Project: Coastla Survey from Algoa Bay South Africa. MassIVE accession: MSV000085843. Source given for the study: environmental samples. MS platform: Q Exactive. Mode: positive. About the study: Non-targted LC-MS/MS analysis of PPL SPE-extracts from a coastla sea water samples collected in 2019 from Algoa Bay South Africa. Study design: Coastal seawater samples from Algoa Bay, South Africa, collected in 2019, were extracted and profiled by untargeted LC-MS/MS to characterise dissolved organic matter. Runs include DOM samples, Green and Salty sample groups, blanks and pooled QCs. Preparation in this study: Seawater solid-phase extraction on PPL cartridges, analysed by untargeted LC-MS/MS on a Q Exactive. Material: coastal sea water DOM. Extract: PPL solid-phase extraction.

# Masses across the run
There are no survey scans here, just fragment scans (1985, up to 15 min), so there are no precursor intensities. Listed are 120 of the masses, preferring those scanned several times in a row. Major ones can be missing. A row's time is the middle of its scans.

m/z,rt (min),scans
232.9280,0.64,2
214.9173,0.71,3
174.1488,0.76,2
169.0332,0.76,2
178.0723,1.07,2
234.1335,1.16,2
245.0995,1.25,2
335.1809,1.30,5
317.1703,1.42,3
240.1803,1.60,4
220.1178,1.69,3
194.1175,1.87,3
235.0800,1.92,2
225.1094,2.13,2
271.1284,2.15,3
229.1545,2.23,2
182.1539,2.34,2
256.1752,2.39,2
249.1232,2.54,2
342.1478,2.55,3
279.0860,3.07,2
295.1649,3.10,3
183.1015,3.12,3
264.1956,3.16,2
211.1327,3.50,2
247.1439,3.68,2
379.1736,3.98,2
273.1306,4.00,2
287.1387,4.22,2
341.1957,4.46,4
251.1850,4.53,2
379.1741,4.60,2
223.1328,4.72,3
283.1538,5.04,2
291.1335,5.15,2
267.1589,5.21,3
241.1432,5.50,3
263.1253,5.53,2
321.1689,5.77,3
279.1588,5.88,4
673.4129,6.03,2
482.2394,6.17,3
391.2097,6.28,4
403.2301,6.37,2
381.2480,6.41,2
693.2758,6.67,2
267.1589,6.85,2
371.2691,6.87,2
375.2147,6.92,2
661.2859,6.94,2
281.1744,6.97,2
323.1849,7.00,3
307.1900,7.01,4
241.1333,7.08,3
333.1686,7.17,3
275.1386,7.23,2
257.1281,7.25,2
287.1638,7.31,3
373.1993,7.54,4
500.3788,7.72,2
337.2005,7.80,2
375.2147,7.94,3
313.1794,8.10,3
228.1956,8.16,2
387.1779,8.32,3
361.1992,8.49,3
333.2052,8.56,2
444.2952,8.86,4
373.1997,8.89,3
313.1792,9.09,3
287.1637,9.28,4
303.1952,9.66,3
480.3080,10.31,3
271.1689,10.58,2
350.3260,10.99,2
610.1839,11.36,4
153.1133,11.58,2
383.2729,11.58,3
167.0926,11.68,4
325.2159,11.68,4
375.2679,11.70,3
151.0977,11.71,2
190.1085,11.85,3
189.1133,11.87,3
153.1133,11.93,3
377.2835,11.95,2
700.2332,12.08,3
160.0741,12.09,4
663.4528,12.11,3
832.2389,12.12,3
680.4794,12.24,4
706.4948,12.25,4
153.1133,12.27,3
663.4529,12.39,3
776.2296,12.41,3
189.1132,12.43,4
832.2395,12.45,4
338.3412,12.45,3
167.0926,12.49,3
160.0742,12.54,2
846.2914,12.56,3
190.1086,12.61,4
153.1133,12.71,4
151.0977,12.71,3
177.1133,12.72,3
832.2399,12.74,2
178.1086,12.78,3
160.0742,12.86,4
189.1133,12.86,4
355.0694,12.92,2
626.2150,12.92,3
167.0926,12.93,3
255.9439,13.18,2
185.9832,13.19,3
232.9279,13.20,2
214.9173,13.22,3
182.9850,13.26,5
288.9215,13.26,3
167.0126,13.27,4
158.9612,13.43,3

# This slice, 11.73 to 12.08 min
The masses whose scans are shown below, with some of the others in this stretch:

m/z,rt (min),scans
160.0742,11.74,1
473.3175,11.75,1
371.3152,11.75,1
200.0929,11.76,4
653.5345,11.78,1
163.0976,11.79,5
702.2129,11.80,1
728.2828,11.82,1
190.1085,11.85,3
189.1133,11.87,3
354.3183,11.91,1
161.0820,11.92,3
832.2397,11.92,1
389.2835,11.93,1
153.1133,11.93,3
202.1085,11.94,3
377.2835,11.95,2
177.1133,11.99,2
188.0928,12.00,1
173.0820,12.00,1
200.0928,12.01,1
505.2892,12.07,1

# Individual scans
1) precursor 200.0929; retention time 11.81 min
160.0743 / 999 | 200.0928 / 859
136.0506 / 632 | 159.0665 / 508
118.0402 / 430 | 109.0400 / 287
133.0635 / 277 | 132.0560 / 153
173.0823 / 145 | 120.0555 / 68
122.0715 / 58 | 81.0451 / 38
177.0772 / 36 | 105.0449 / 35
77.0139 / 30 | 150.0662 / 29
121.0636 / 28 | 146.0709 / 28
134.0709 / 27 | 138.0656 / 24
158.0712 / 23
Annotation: Composition C10H10N5+; not identified further.
Peaks: m/z 118.0402 C6H4N3+ loss of C4H6N2; m/z 120.0555 C6H6N3+ loss of C4H4N2; m/z 122.0715 C6H8N3+ loss of C4H2N2; m/z 132.0560 C7H6N3+ loss of C3H4N2; m/z 133.0635 C7H7N3+•; m/z 159.0665 C8H7N4+ loss of C2H3N; m/z 160.0743 C8H8N4+•; m/z 173.0823 C9H9N4+ loss of HCN; m/z 200.0928 C10H10N5+ (precursor)

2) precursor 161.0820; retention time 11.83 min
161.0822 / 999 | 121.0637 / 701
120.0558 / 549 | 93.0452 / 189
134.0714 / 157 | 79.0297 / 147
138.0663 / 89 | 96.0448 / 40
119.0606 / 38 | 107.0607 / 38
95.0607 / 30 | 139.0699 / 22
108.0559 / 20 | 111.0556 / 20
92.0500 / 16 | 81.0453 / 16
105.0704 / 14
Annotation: Composition C8H9N4+; not identified further.
Peaks: m/z 79.0297 C4H3N2+ loss of C4H6N2; m/z 93.0452 C5H5N2+ loss of C3H4N2; m/z 95.0607 C5H7N2+ loss of C3H2N2; m/z 107.0607 C6H7N2+ loss of C2H2N2; m/z 119.0606 C7H7N2+ loss of CH2N2; m/z 120.0558 C6H6N3+ loss of C2H3N; m/z 121.0637 C6H7N3+•; m/z 134.0714 C7H8N3+ loss of HCN; m/z 161.0822 C8H9N4+ (precursor)

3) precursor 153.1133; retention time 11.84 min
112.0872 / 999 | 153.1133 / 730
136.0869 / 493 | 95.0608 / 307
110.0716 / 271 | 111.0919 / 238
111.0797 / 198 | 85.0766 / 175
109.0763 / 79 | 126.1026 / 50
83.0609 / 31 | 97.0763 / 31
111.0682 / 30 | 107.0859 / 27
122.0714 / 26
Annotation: Composition C7H13N4+; not identified further.
Peaks: m/z 85.0766 C4H9N2+ loss of C3H4N2; m/z 95.0608 C5H7N2+ loss of C2H6N2; m/z 109.0763 C6H9N2+ loss of CH4N2; m/z 110.0716 C5H8N3+ loss of C2H5N; m/z 111.0919 C6H11N2+ loss of CH2N2; m/z 112.0872 C5H10N3+ loss of C2H3N; m/z 126.1026 C6H12N3+ loss of HCN; m/z 136.0869 C7H10N3+ loss of NH3; m/z 153.1133 C7H13N4+ (precursor)

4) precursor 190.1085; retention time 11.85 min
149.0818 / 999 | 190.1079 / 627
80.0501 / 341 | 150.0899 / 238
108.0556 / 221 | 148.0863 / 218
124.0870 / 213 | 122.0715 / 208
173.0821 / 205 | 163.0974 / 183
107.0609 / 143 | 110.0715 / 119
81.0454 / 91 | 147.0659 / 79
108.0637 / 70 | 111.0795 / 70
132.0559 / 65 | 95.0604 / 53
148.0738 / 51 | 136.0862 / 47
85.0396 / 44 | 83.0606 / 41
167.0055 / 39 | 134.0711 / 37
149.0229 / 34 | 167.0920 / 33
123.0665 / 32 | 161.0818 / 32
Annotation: Composition C9H12N5+; not identified further.
Peaks: m/z 80.0501 C5H6N+ loss of C4H6N4; m/z 81.0454 C4H5N2+ loss of C5H7N3; m/z 83.0606 C4H7N2+ loss of C5H5N3; m/z 95.0604 C5H7N2+ loss of C4H5N3; m/z 107.0609 C6H7N2+ loss of C3H5N3; m/z 108.0556 C5H6N3+ loss of C4H6N2; m/z 110.0715 C5H8N3+ loss of C4H4N2; m/z 122.0715 C6H8N3+ loss of C3H4N2; m/z 124.0870 C6H10N3+ loss of C3H2N2; m/z 132.0559 C7H6N3+ loss of C2H6N2; m/z 136.0862 C7H10N3+ loss of C2H2N2; m/z 147.0659 C7H7N4+ loss of C2H5N; m/z 148.0863 C8H10N3+ loss of CH2N2; m/z 149.0818 C7H9N4+ loss of C2H3N; m/z 150.0899 C7H10N4+•; m/z 163.0974 C8H11N4+ loss of HCN; m/z 173.0821 C9H9N4+ loss of NH3; m/z 190.1079 C9H12N5+ (precursor)

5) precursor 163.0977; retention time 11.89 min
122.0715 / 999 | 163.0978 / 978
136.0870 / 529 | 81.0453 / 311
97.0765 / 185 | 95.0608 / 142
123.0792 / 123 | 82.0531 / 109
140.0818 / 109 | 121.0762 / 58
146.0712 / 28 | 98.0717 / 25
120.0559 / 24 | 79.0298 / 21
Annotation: Composition C8H11N4+; not identified further.
Peaks: m/z 81.0453 C4H5N2+ loss of C4H6N2; m/z 95.0608 C5H7N2+ loss of C3H4N2; m/z 97.0765 C5H9N2+ loss of C3H2N2; m/z 121.0762 C7H9N2+ loss of CH2N2; m/z 122.0715 C6H8N3+ loss of C2H3N; m/z 123.0792 C6H9N3+•; m/z 136.0870 C7H10N3+ loss of HCN; m/z 163.0978 C8H11N4+ (precursor)

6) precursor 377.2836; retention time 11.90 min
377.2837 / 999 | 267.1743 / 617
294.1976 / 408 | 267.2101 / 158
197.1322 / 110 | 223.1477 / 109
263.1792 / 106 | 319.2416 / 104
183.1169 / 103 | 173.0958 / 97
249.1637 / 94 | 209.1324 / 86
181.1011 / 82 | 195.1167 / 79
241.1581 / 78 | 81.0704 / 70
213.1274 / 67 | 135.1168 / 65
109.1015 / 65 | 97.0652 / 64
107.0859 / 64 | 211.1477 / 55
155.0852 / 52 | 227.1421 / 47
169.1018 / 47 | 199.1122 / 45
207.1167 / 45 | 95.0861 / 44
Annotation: Ion formula probably C27H37O+.
Peaks: m/z 81.0704 C6H9+; m/z 95.0861 C7H11+; m/z 97.0652 C6H9O+; m/z 107.0859 C8H11+; m/z 109.1015 C8H13+; m/z 135.1168 C10H15+; m/z 155.0852 C12H11+; m/z 169.1018 C13H13+; m/z 173.0958 C12H13O+; m/z 181.1011 C14H13+ loss of C13H24O; m/z 183.1169 C14H15+ loss of C13H22O; m/z 195.1167 C15H15+ loss of C12H22O; m/z 197.1322 C15H17+ loss of C12H20O; m/z 199.1122 C14H15O+ loss of C13H22; m/z 207.1167 C16H15+ loss of C11H22O; m/z 209.1324 C16H17+ loss of C11H20O; m/z 211.1477 C16H19+ loss of C11H18O; m/z 213.1274 C15H17O+ loss of C12H20; m/z 223.1477 C17H19+ loss of C10H18O; m/z 241.1581 C17H21O+ loss of C10H16; m/z 249.1637 C19H21+ loss of C8H16O; m/z 263.1792 C20H23+ loss of C7H14O; m/z 267.1743 C19H23O+ loss of C8H14; m/z 294.1976 C21H26O+•; m/z 319.2416 C24H31+ loss of C3H6O; m/z 377.2837 C27H37O+ (precursor)

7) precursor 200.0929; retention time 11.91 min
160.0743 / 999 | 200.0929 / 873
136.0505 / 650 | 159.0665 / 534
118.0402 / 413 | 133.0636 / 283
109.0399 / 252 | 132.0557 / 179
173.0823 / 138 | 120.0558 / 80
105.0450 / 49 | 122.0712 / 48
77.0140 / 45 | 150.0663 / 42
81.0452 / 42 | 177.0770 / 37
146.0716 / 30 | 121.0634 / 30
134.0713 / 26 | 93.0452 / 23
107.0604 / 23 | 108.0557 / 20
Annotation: Composition C10H10N5+; not identified further.
Peaks: m/z 77.0140 C4HN2+ loss of C6H9N3; m/z 81.0452 C4H5N2+ loss of C6H5N3; m/z 105.0450 C6H5N2+ loss of C4H5N3; m/z 118.0402 C6H4N3+ loss of C4H6N2; m/z 120.0558 C6H6N3+ loss of C4H4N2; m/z 122.0712 C6H8N3+ loss of C4H2N2; m/z 132.0557 C7H6N3+ loss of C3H4N2; m/z 133.0636 C7H7N3+•; m/z 159.0665 C8H7N4+ loss of C2H3N; m/z 160.0743 C8H8N4+•; m/z 173.0823 C9H9N4+ loss of HCN; m/z 200.0929 C10H10N5+ (precursor)

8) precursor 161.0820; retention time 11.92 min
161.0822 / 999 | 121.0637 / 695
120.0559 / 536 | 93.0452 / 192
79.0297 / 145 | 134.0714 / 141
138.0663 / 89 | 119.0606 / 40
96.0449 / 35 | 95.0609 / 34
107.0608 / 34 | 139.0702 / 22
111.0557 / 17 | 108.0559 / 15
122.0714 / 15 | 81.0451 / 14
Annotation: Composition C8H9N4+; not identified further.
Peaks: m/z 79.0297 C4H3N2+ loss of C4H6N2; m/z 93.0452 C5H5N2+ loss of C3H4N2; m/z 95.0609 C5H7N2+ loss of C3H2N2; m/z 107.0608 C6H7N2+ loss of C2H2N2; m/z 119.0606 C7H7N2+ loss of CH2N2; m/z 120.0559 C6H6N3+ loss of C2H3N; m/z 121.0637 C6H7N3+•; m/z 134.0714 C7H8N3+ loss of HCN; m/z 161.0822 C8H9N4+ (precursor)

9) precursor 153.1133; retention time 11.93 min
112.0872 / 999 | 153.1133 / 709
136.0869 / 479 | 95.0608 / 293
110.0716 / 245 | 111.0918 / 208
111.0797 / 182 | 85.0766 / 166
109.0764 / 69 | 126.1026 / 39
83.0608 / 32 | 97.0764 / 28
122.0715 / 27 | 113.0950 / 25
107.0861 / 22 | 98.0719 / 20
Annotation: Composition C7H13N4+; not identified further.
Peaks: m/z 85.0766 C4H9N2+ loss of C3H4N2; m/z 95.0608 C5H7N2+ loss of C2H6N2; m/z 109.0764 C6H9N2+ loss of CH4N2; m/z 110.0716 C5H8N3+ loss of C2H5N; m/z 111.0918 C6H11N2+ loss of CH2N2; m/z 112.0872 C5H10N3+ loss of C2H3N; m/z 136.0869 C7H10N3+ loss of NH3; m/z 153.1133 C7H13N4+ (precursor)

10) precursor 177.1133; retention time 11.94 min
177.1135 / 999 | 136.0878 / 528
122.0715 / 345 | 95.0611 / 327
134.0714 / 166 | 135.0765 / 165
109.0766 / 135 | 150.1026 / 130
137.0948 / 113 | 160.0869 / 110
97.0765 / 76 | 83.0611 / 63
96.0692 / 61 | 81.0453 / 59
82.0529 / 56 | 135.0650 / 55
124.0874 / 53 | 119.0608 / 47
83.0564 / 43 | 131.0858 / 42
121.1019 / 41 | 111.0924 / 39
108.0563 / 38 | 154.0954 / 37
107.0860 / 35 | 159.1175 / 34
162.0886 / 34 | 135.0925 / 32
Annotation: Composition C9H13N4+; not identified further.
Peaks: m/z 81.0453 C4H5N2+ loss of C5H8N2; m/z 83.0611 C4H7N2+ loss of C5H6N2; m/z 95.0611 C5H7N2+ loss of C4H6N2; m/z 97.0765 C5H9N2+ loss of C4H4N2; m/z 108.0563 C5H6N3+ loss of C4H7N; m/z 109.0766 C6H9N2+ loss of C3H4N2; m/z 111.0924 C6H11N2+ loss of C3H2N2; m/z 119.0608 C7H7N2+ loss of C2H6N2; m/z 122.0715 C6H8N3+ loss of C3H5N; m/z 124.0874 C6H10N3+ loss of C3H3N; m/z 134.0714 C7H8N3+ loss of C2H5N; m/z 135.0925 C8H11N2+ loss of CH2N2; m/z 136.0878 C7H10N3+ loss of C2H3N; m/z 137.0948 C7H11N3+•; m/z 150.1026 C8H12N3+ loss of HCN; m/z 160.0869 C9H10N3+ loss of NH3; m/z 177.1135 C9H13N4+ (precursor)

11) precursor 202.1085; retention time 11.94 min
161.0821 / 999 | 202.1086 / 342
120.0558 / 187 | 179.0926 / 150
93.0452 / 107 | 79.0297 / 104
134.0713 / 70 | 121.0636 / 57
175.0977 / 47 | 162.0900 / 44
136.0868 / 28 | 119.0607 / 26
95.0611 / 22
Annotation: Composition C10H12N5+; not identified further.
Peaks: m/z 79.0297 C4H3N2+ loss of C6H9N3; m/z 93.0452 C5H5N2+ loss of C5H7N3; m/z 120.0558 C6H6N3+ loss of C4H6N2; m/z 134.0713 C7H8N3+ loss of C3H4N2; m/z 161.0821 C8H9N4+ loss of C2H3N; m/z 175.0977 C9H11N4+ loss of HCN; m/z 202.1086 C10H12N5+ (precursor)

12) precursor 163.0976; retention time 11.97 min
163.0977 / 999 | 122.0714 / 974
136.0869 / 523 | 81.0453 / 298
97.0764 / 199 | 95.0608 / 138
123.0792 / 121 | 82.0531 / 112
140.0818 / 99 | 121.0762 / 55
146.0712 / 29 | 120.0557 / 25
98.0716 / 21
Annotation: Composition C8H11N4+; not identified further.
Peaks: m/z 81.0453 C4H5N2+ loss of C4H6N2; m/z 95.0608 C5H7N2+ loss of C3H4N2; m/z 97.0764 C5H9N2+ loss of C3H2N2; m/z 121.0762 C7H9N2+ loss of CH2N2; m/z 122.0714 C6H8N3+ loss of C2H3N; m/z 123.0792 C6H9N3+•; m/z 136.0869 C7H10N3+ loss of HCN; m/z 163.0977 C8H11N4+ (precursor)

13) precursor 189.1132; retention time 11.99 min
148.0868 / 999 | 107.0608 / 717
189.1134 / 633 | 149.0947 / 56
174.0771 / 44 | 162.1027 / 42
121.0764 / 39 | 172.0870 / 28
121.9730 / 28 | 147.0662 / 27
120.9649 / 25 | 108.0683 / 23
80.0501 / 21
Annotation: Composition C10H13N4+; not identified further.
Peaks: m/z 107.0608 C6H7N2+ loss of C4H6N2; m/z 148.0868 C8H10N3+ loss of C2H3N; m/z 162.1027 C9H12N3+ loss of HCN; m/z 189.1134 C10H13N4+ (precursor)

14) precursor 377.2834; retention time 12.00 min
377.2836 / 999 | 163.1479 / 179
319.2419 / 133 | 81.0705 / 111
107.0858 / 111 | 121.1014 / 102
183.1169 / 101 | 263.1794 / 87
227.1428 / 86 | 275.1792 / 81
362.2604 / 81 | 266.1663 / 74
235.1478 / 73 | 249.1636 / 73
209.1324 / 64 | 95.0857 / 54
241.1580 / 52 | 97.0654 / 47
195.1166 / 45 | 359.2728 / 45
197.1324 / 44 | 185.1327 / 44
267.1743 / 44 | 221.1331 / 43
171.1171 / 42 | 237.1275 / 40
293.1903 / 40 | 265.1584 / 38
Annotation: Ion formula probably C27H37O+.
Peaks: m/z 81.0705 C6H9+; m/z 95.0857 C7H11+; m/z 97.0654 C6H9O+; m/z 107.0858 C8H11+; m/z 121.1014 C9H13+; m/z 163.1479 C12H19+; m/z 171.1171 C13H15+; m/z 183.1169 C14H15+ loss of C13H22O; m/z 185.1327 C14H17+ loss of C13H20O; m/z 195.1166 C15H15+ loss of C12H22O; m/z 197.1324 C15H17+ loss of C12H20O; m/z 209.1324 C16H17+ loss of C11H20O; m/z 221.1331 C17H17+ loss of C10H20O; m/z 227.1428 C16H19O+ loss of C11H18; m/z 235.1478 C18H19+ loss of C9H18O; m/z 237.1275 C17H17O+ loss of C10H20; m/z 249.1636 C19H21+ loss of C8H16O; m/z 263.1794 C20H23+ loss of C7H14O; m/z 265.1584 C19H21O+ loss of C8H16; m/z 266.1663 C19H22O+•; m/z 267.1743 C19H23O+ loss of C8H14; m/z 275.1792 C21H23+ loss of C6H14O; m/z 293.1903 C21H25O+ loss of C6H12; m/z 319.2419 C24H31+ loss of C3H6O; m/z 359.2728 C27H35+ loss of H2O; m/z 362.2604 C26H34O+•; m/z 377.2836 C27H37O+ (precursor)

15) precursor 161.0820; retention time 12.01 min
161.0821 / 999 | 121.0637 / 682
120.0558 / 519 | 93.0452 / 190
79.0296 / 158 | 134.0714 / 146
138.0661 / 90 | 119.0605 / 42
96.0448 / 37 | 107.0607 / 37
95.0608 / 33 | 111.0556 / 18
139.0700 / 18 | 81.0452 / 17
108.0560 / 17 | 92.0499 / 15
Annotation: Composition C8H9N4+; not identified further.
Peaks: m/z 79.0296 C4H3N2+ loss of C4H6N2; m/z 93.0452 C5H5N2+ loss of C3H4N2; m/z 95.0608 C5H7N2+ loss of C3H2N2; m/z 107.0607 C6H7N2+ loss of C2H2N2; m/z 119.0605 C7H7N2+ loss of CH2N2; m/z 120.0558 C6H6N3+ loss of C2H3N; m/z 121.0637 C6H7N3+•; m/z 134.0714 C7H8N3+ loss of HCN; m/z 161.0821 C8H9N4+ (precursor)

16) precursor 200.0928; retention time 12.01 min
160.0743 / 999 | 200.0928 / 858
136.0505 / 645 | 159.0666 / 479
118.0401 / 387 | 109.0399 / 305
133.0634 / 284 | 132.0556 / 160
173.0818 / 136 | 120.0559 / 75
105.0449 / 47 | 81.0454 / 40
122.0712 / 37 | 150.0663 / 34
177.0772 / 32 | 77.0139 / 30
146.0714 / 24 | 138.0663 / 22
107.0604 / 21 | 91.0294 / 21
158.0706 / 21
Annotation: Composition C10H10N5+; not identified further.
Peaks: m/z 81.0454 C4H5N2+ loss of C6H5N3; m/z 105.0449 C6H5N2+ loss of C4H5N3; m/z 118.0401 C6H4N3+ loss of C4H6N2; m/z 120.0559 C6H6N3+ loss of C4H4N2; m/z 132.0556 C7H6N3+ loss of C3H4N2; m/z 133.0634 C7H7N3+•; m/z 159.0666 C8H7N4+ loss of C2H3N; m/z 160.0743 C8H8N4+•; m/z 173.0818 C9H9N4+ loss of HCN; m/z 200.0928 C10H10N5+ (precursor)

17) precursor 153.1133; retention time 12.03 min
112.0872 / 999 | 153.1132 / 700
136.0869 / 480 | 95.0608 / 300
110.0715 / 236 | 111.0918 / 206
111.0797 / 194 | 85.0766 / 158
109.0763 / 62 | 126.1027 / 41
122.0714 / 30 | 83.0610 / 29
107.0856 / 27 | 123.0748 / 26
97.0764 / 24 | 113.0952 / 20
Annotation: Composition C7H13N4+; not identified further.
Peaks: m/z 85.0766 C4H9N2+ loss of C3H4N2; m/z 95.0608 C5H7N2+ loss of C2H6N2; m/z 109.0763 C6H9N2+ loss of CH4N2; m/z 110.0715 C5H8N3+ loss of C2H5N; m/z 111.0918 C6H11N2+ loss of CH2N2; m/z 112.0872 C5H10N3+ loss of C2H3N; m/z 126.1027 C6H12N3+ loss of HCN; m/z 136.0869 C7H10N3+ loss of NH3; m/z 153.1132 C7H13N4+ (precursor)

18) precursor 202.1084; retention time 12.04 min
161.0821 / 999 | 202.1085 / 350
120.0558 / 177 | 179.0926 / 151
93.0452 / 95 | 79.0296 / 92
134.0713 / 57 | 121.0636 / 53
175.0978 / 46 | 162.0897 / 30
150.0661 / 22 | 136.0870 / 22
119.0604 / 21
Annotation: Composition C10H12N5+; not identified further.
Peaks: m/z 79.0296 C4H3N2+ loss of C6H9N3; m/z 93.0452 C5H5N2+ loss of C5H7N3; m/z 120.0558 C6H6N3+ loss of C4H6N2; m/z 134.0713 C7H8N3+ loss of C3H4N2; m/z 161.0821 C8H9N4+ loss of C2H3N; m/z 175.0978 C9H11N4+ loss of HCN; m/z 202.1085 C10H12N5+ (precursor)

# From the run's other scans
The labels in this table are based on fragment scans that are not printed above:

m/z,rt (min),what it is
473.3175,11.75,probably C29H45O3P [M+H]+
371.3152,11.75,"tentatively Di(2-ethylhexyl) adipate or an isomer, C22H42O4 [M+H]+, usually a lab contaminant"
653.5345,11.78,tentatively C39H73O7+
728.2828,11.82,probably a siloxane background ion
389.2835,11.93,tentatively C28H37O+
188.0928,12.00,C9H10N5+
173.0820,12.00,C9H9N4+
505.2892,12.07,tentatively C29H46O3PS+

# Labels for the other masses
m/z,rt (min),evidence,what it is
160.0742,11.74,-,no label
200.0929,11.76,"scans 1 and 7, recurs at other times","C10H10N5+ (perhaps background, or a peak's tail)"
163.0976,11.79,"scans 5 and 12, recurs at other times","C8H11N4+ (perhaps background, or a peak's tail)"
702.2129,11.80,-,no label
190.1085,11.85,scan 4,C9H12N5+
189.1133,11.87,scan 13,C10H13N4+
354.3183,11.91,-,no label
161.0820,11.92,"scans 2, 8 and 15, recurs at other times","C8H9N4+ (perhaps background, or a peak's tail)"
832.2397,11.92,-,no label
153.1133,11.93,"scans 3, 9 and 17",C7H13N4+
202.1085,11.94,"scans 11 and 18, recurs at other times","C10H12N5+ (perhaps background, or a peak's tail)"
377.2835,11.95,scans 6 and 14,tentatively C27H37O+
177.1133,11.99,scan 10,C9H13N4+
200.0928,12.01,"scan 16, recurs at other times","C10H10N5+ (perhaps background, or a peak's tail)"